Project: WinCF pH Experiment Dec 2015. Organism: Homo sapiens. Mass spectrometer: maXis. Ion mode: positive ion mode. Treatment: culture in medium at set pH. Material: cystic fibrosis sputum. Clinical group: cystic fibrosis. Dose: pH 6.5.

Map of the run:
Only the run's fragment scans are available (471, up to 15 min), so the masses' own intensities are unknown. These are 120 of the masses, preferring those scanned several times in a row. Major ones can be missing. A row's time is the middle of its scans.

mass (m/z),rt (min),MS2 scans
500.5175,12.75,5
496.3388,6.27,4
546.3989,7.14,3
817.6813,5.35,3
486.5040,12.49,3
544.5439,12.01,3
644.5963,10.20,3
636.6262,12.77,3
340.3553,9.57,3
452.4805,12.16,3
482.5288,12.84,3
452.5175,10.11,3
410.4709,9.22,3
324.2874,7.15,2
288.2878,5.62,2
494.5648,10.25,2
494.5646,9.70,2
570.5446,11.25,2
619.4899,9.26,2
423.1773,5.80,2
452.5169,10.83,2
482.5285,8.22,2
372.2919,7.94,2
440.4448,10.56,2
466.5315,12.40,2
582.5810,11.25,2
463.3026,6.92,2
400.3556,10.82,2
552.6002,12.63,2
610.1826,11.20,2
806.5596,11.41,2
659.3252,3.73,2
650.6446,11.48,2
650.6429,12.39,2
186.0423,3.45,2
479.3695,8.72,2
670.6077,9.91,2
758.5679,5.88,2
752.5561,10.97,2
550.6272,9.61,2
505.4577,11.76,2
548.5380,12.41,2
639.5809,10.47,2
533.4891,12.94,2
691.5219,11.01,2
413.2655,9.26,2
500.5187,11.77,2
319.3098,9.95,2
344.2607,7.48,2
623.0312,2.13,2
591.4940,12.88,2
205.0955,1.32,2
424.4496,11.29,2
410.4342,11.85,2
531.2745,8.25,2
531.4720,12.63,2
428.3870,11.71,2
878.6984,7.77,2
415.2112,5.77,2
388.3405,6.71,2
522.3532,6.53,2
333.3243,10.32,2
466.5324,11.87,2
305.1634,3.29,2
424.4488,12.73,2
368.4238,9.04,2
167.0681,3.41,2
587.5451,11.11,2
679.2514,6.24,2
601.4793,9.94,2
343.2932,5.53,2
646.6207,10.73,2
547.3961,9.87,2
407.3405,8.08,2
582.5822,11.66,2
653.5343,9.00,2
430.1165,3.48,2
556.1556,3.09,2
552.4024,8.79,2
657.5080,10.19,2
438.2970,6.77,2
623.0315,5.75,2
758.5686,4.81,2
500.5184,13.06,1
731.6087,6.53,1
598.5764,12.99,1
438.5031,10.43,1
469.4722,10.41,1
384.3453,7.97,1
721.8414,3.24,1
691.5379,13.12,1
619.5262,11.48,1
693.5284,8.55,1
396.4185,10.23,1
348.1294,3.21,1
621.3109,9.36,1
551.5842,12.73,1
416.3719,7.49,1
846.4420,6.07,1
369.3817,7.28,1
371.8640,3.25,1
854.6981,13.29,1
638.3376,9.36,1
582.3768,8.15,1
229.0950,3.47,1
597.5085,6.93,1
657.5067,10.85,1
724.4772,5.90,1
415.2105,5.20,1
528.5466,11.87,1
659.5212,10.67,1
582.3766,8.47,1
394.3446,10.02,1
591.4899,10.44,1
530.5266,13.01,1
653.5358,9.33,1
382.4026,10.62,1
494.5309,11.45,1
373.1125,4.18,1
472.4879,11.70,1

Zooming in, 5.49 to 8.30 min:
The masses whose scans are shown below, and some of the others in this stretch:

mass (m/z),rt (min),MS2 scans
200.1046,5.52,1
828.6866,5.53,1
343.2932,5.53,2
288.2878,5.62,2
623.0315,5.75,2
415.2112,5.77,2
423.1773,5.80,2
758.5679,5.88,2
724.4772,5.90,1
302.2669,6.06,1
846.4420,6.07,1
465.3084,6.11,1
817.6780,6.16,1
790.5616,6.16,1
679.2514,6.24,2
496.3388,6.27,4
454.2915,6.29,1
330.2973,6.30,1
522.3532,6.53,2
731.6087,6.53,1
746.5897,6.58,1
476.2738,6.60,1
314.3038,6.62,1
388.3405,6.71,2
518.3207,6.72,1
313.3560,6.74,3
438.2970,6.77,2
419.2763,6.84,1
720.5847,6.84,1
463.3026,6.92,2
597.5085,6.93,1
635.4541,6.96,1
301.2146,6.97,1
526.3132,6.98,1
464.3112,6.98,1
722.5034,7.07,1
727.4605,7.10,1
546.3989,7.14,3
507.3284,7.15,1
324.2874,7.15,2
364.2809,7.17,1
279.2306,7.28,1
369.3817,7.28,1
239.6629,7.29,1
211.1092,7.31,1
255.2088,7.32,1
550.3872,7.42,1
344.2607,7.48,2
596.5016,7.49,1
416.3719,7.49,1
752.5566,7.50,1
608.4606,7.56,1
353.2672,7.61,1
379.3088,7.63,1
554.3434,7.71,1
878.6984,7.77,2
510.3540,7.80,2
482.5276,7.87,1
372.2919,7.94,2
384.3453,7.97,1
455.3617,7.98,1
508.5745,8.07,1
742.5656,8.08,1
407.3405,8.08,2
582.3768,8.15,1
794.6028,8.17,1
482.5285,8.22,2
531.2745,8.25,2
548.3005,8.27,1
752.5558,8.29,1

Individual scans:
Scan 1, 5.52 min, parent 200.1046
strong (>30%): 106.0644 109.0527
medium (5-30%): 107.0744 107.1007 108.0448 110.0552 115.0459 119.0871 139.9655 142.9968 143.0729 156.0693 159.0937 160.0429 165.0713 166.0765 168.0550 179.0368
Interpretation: Candidate ion formulas, none certain: C13H14NO+, score 0.55. The first would be C13H13NO as [M+H]+. Under C13H14NO+: fragments: 108.0448 C6H6NO+, 106.0644 C7H8N+.

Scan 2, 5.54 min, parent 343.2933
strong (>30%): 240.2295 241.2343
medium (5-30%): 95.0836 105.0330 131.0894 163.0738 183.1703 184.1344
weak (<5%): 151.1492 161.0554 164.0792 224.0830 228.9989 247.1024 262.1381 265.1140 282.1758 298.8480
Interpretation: Ion formula C19H39N2O3+; adduct and structure open. A better scan would help confirm this. Some main peaks are unassigned, so the spectrum may be mixed.

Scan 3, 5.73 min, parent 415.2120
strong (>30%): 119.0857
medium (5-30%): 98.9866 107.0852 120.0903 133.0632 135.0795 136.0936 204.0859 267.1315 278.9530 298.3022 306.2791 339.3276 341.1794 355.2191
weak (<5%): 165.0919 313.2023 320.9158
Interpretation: Tentative composition C24H31O6+. A better scan would help confirm this.
Peak formulas, by exact mass:
  135.0795: C9H11O+
  133.0632: C9H9O+
  119.0857: C9H11+
  107.0852: C8H11+

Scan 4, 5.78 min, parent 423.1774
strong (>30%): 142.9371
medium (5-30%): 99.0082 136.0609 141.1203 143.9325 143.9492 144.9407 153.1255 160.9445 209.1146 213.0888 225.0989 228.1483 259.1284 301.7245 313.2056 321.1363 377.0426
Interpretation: Fragments with one fitting formula: 99.0082 C4H3O3+.

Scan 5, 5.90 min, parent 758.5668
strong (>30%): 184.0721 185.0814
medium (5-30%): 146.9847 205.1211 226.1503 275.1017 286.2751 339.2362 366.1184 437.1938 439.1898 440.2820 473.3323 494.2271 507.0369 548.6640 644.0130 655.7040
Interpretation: Likely the lipid PC 34:2 (C42H80NO8P, [M+H]+).
Peak formulas, by exact mass:
  275.1017: C12H20O5P+
  205.1211: C13H17O2+
  185.0814: C9H13O4+
  184.0721: C5H15NO4P+
  146.9847: C4H4O4P+

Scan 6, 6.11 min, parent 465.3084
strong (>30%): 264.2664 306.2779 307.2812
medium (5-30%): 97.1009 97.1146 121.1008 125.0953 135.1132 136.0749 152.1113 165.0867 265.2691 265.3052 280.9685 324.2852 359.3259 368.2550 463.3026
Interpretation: Fragments with one fitting formula: 121.1008 C9H13+, 97.1009 C7H13+.

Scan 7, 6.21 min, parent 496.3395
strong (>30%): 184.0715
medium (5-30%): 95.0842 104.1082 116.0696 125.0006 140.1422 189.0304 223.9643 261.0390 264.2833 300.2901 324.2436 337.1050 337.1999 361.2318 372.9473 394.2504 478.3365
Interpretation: Tentative composition C24H51NO7P+.
Peak formulas, by exact mass:
  394.2504: C22H37NO3P+
  300.2901: C18H38NO2+
  189.0304: C7H10O4P+
  184.0715: C5H15NO4P+
  140.1422: C9H18N+
  116.0696: C5H10NO2+
  95.0842: C7H11+

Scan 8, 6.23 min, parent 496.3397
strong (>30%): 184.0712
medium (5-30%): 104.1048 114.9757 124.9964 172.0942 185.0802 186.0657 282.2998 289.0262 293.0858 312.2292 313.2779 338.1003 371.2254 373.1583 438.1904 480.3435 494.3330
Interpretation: Tentative composition C24H51NO7P+. Class: Glycerophospholipids.
Peak formulas, by exact mass:
  312.2292: C14H35NO4P+
  185.0802: C9H13O4+

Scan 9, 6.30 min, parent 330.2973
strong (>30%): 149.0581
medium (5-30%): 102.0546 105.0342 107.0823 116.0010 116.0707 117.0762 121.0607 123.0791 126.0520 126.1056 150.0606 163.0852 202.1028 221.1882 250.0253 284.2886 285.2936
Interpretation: Fragments with one fitting formula: 116.0707 C5H10NO2+, 102.0546 C4H8NO2+.

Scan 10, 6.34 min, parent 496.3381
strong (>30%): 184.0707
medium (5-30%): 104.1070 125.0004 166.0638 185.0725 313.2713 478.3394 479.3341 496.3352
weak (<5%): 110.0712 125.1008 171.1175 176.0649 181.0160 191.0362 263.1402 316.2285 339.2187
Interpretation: Ion formula C24H51NO7P+; adduct and structure open.

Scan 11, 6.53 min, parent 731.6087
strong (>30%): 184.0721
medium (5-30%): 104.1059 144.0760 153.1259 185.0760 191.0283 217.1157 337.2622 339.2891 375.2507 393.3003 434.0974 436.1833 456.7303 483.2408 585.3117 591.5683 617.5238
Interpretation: Fragments with one fitting formula: 104.1059 C5H14NO+.

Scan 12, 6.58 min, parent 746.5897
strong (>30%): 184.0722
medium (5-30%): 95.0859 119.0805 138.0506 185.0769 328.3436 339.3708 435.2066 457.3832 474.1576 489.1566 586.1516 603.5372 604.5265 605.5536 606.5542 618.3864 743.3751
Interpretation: Fragments with one fitting formula: 119.0805 C4H11N2O2+, 95.0859 C7H11+.

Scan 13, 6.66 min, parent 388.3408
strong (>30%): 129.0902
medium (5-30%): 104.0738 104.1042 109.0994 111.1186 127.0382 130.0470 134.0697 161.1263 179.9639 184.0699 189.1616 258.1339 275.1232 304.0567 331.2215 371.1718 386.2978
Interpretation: Tentative composition C22H46NO4+. A better scan would help confirm this. Some main peaks are unassigned, so the spectrum may be mixed.

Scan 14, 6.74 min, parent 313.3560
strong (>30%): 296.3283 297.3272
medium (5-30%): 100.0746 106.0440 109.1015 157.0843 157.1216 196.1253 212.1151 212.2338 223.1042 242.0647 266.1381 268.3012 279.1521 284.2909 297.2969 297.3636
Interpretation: Tentative composition C20H45N2+.
Peak formulas, by exact mass:
  297.3272: C19H41N2+
  296.3283: C20H42N+
  109.1015: C8H13+

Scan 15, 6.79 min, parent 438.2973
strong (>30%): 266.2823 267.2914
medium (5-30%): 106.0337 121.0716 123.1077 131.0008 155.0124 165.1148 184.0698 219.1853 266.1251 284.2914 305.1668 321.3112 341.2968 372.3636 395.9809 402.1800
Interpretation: Tentative composition C21H45NO6P+. A better scan would help confirm this.
Peak formulas, by exact mass:
  266.2823: C18H36N+
  165.1148: C10H15NO+•

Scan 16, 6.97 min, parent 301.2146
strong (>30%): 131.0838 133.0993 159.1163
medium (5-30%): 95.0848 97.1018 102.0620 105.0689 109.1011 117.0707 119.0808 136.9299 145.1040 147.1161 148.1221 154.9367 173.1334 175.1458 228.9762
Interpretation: Fragments with one fitting formula: 159.1163 C12H15+, 147.1161 C11H15+, 109.1011 C8H13+, 105.0689 C8H9+, 97.1018 C7H13+, 95.0848 C7H11+.

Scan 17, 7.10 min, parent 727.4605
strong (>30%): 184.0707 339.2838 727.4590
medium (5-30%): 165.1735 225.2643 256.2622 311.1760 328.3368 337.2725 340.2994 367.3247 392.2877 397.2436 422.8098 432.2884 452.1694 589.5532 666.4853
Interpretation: Not annotated.

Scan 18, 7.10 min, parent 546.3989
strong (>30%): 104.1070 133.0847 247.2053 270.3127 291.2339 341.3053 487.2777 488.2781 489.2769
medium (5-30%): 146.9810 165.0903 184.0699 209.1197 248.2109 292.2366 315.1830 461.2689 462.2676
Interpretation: Tentative composition C29H56NO8+.

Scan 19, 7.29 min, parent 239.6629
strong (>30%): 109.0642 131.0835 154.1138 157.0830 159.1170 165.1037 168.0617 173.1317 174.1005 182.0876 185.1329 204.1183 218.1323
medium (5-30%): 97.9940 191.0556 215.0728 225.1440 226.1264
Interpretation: Unknown.

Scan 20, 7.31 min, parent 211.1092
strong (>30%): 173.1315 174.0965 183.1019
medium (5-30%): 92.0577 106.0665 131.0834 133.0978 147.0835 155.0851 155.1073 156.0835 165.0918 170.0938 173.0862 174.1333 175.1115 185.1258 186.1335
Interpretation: Fragments with one fitting formula: 155.0851 C12H11+.

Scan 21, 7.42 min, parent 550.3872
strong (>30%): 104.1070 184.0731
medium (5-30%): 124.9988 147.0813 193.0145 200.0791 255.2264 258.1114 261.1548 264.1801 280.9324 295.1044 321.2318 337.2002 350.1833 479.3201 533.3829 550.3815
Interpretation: Fragments with one fitting formula: 104.1070 C5H14NO+. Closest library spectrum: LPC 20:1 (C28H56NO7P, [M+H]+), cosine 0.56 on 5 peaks; too weak to name it.

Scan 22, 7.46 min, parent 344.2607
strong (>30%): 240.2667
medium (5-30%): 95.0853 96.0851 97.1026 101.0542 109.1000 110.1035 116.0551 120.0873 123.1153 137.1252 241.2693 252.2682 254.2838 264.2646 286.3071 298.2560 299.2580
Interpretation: Likely formula C19H37NO2S ([M+H]+, ion C19H38NO2S+). A better scan would help confirm this.
Peak formulas, by exact mass:
  298.2560: C18H36NS+
  254.2838: C17H36N+
  252.2682: C17H34N+
  240.2667: C16H34N+
  123.1153: C9H15+
  109.1000: C8H13+
  95.0853: C7H11+
Chance of each structure for C19H37NO2S [M+H]+:
  CCCCCCCCCCCCCCCC1NC(C(=O)O)CS1 (in silico), p=0.18
  not listed, p=0.82

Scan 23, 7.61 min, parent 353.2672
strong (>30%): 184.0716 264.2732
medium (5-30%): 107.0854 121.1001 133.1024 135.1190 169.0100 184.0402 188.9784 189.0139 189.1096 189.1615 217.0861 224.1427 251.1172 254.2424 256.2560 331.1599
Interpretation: Fragments with one fitting formula: 121.1001 C9H13+, 107.0854 C8H11+.

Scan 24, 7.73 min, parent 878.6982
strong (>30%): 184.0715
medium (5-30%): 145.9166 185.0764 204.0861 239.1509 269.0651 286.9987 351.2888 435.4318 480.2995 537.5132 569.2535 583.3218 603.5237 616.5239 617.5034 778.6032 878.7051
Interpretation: Level 3: PC O-44:5 | C52H96NO7P | [M+H]+.
Peak formulas, by exact mass:
  878.7051: precursor
  778.6032: C46H85NO6P+
  617.5034: C39H70O3P+
  351.2888: C22H39O3+
  184.0715: C5H15NO4P+

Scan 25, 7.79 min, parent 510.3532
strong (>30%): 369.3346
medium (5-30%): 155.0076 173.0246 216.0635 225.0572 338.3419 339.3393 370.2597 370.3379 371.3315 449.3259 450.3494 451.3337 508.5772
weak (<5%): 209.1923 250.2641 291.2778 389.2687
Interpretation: Level 3: LPE 20:0 | C25H52NO7P | [M+H]+.
Peak formulas, by exact mass:
  369.3346: C23H45O3+
  338.3419: C22H44NO+

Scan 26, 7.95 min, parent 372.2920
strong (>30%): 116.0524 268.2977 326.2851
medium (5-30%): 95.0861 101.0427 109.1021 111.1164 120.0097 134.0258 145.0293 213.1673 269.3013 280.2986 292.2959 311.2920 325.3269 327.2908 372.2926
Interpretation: Candidate ion formulas, none certain: C21H42NO2S+, score 0.62. The first would be C21H41NO2S as [M+H]+. Under C21H42NO2S+: assigned ions: 326.2851 C20H40NS+, 311.2920 C20H39O2+, 280.2986 C19H38N+, 268.2977 C18H38N+, 213.1673 C13H25S+, 134.0258 C4H8NO2S+, 116.0524 C5H10NS+, 111.1164 C8H15+, 95.0861 C7H11+.

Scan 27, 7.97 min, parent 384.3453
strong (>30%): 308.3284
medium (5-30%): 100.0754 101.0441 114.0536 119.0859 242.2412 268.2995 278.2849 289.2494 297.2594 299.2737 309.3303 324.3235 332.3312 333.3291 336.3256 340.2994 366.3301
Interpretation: Ion formula C23H46NO3+; adduct and structure open.
Peak formulas, by exact mass:
  336.3256: C22H42NO+
  324.3235: C21H42NO+
  308.3284: C21H42N+
  299.2737: C22H35+
  278.2849: C19H36N+
  268.2995: C18H38N+
  119.0859: C9H11+
  114.0536: C5H8NO2+
  100.0754: C5H10NO+

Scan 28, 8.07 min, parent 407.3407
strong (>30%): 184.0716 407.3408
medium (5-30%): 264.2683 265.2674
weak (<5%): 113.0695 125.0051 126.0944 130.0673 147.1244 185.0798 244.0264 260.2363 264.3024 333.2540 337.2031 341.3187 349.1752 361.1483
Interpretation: Fragments with one fitting formula: 147.1244 C5H15N4O+.

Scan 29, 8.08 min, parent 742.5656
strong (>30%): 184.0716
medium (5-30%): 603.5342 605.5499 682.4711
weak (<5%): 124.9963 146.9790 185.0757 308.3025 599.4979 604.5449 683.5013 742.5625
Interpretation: Likely formula C42H80NO7P ([M+H]+, ion C42H81NO7P+).
Peak formulas, by exact mass:
  605.5499: C39H73O4+
  603.5342: C39H71O4+
  599.4979: C39H67O4+
  184.0716: C5H15NO4P+

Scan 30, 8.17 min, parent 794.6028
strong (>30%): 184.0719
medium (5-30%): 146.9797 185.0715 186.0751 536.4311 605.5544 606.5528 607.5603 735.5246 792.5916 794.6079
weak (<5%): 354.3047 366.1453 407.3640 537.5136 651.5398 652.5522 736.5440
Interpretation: Likely the lipid PC O-38:5 (C46H84NO7P, [M+H]+).
Peak formulas, by exact mass:
  794.6079: precursor
  735.5246: C43H76O7P+
  607.5603: C39H75O4+
  606.5528: C35H77NO4P+
  184.0719: C5H15NO4P+

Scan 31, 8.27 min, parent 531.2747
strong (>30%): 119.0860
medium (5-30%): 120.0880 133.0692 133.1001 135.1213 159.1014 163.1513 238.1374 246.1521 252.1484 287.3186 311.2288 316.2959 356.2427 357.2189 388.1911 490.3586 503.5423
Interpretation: Fragments with one fitting formula: 159.1014 C8H15O3+, 133.1001 C10H13+, 119.0860 C9H11+.

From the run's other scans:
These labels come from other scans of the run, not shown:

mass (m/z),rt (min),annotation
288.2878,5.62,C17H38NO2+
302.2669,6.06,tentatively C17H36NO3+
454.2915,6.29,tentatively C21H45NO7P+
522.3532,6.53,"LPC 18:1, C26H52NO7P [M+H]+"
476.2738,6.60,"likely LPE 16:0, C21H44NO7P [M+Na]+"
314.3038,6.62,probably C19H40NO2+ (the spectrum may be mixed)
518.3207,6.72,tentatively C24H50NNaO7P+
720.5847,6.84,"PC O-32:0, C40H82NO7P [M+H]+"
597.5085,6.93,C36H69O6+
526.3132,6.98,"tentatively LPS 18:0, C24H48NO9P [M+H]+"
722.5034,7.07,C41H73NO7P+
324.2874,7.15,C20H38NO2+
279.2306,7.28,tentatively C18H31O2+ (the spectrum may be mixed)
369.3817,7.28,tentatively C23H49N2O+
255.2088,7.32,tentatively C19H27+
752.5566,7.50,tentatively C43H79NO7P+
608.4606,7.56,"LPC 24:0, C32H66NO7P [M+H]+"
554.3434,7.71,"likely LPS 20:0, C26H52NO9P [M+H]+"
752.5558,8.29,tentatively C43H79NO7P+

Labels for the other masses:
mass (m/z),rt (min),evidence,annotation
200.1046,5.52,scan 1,unknown
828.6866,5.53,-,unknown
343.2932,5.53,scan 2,probably C19H39N2O3+ (the spectrum may be mixed)
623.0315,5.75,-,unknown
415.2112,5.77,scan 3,tentatively C24H31O6+
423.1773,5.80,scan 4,unknown
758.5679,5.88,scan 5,"likely PC 34:2, C42H80NO8P [M+H]+"
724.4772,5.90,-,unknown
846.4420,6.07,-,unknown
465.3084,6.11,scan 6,unknown
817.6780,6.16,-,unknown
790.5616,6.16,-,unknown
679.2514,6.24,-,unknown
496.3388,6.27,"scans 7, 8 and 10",tentatively C24H51NO7P+
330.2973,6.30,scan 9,unknown
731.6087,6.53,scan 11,unknown
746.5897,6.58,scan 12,unknown
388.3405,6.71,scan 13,tentatively C22H46NO4+ (the spectrum may be mixed)
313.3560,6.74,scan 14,tentatively C20H45N2+
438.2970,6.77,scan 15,tentatively C21H45NO6P+
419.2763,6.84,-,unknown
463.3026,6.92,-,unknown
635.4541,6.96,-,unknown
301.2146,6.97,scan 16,unknown
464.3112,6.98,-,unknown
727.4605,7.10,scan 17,unknown
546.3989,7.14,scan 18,tentatively C29H56NO8+
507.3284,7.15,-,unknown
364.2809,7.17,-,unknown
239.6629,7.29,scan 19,unknown
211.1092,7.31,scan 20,unknown
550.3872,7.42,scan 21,unknown
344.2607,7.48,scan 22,probably C19H37NO2S [M+H]+
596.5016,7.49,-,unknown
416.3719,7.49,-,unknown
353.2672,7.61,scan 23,unknown
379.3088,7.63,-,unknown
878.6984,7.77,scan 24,"PC O-44:5, C52H96NO7P [M+H]+"
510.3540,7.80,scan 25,"LPE 20:0, C25H52NO7P [M+H]+"
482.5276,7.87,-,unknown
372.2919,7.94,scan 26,unknown
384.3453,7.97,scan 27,C23H46NO3+
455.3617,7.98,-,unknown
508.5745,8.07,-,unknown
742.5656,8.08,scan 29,probably C42H80NO7P [M+H]+
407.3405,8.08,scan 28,unknown
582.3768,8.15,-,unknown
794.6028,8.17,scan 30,"likely PC O-38:5, C46H84NO7P [M+H]+"
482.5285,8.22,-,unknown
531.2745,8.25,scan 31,unknown
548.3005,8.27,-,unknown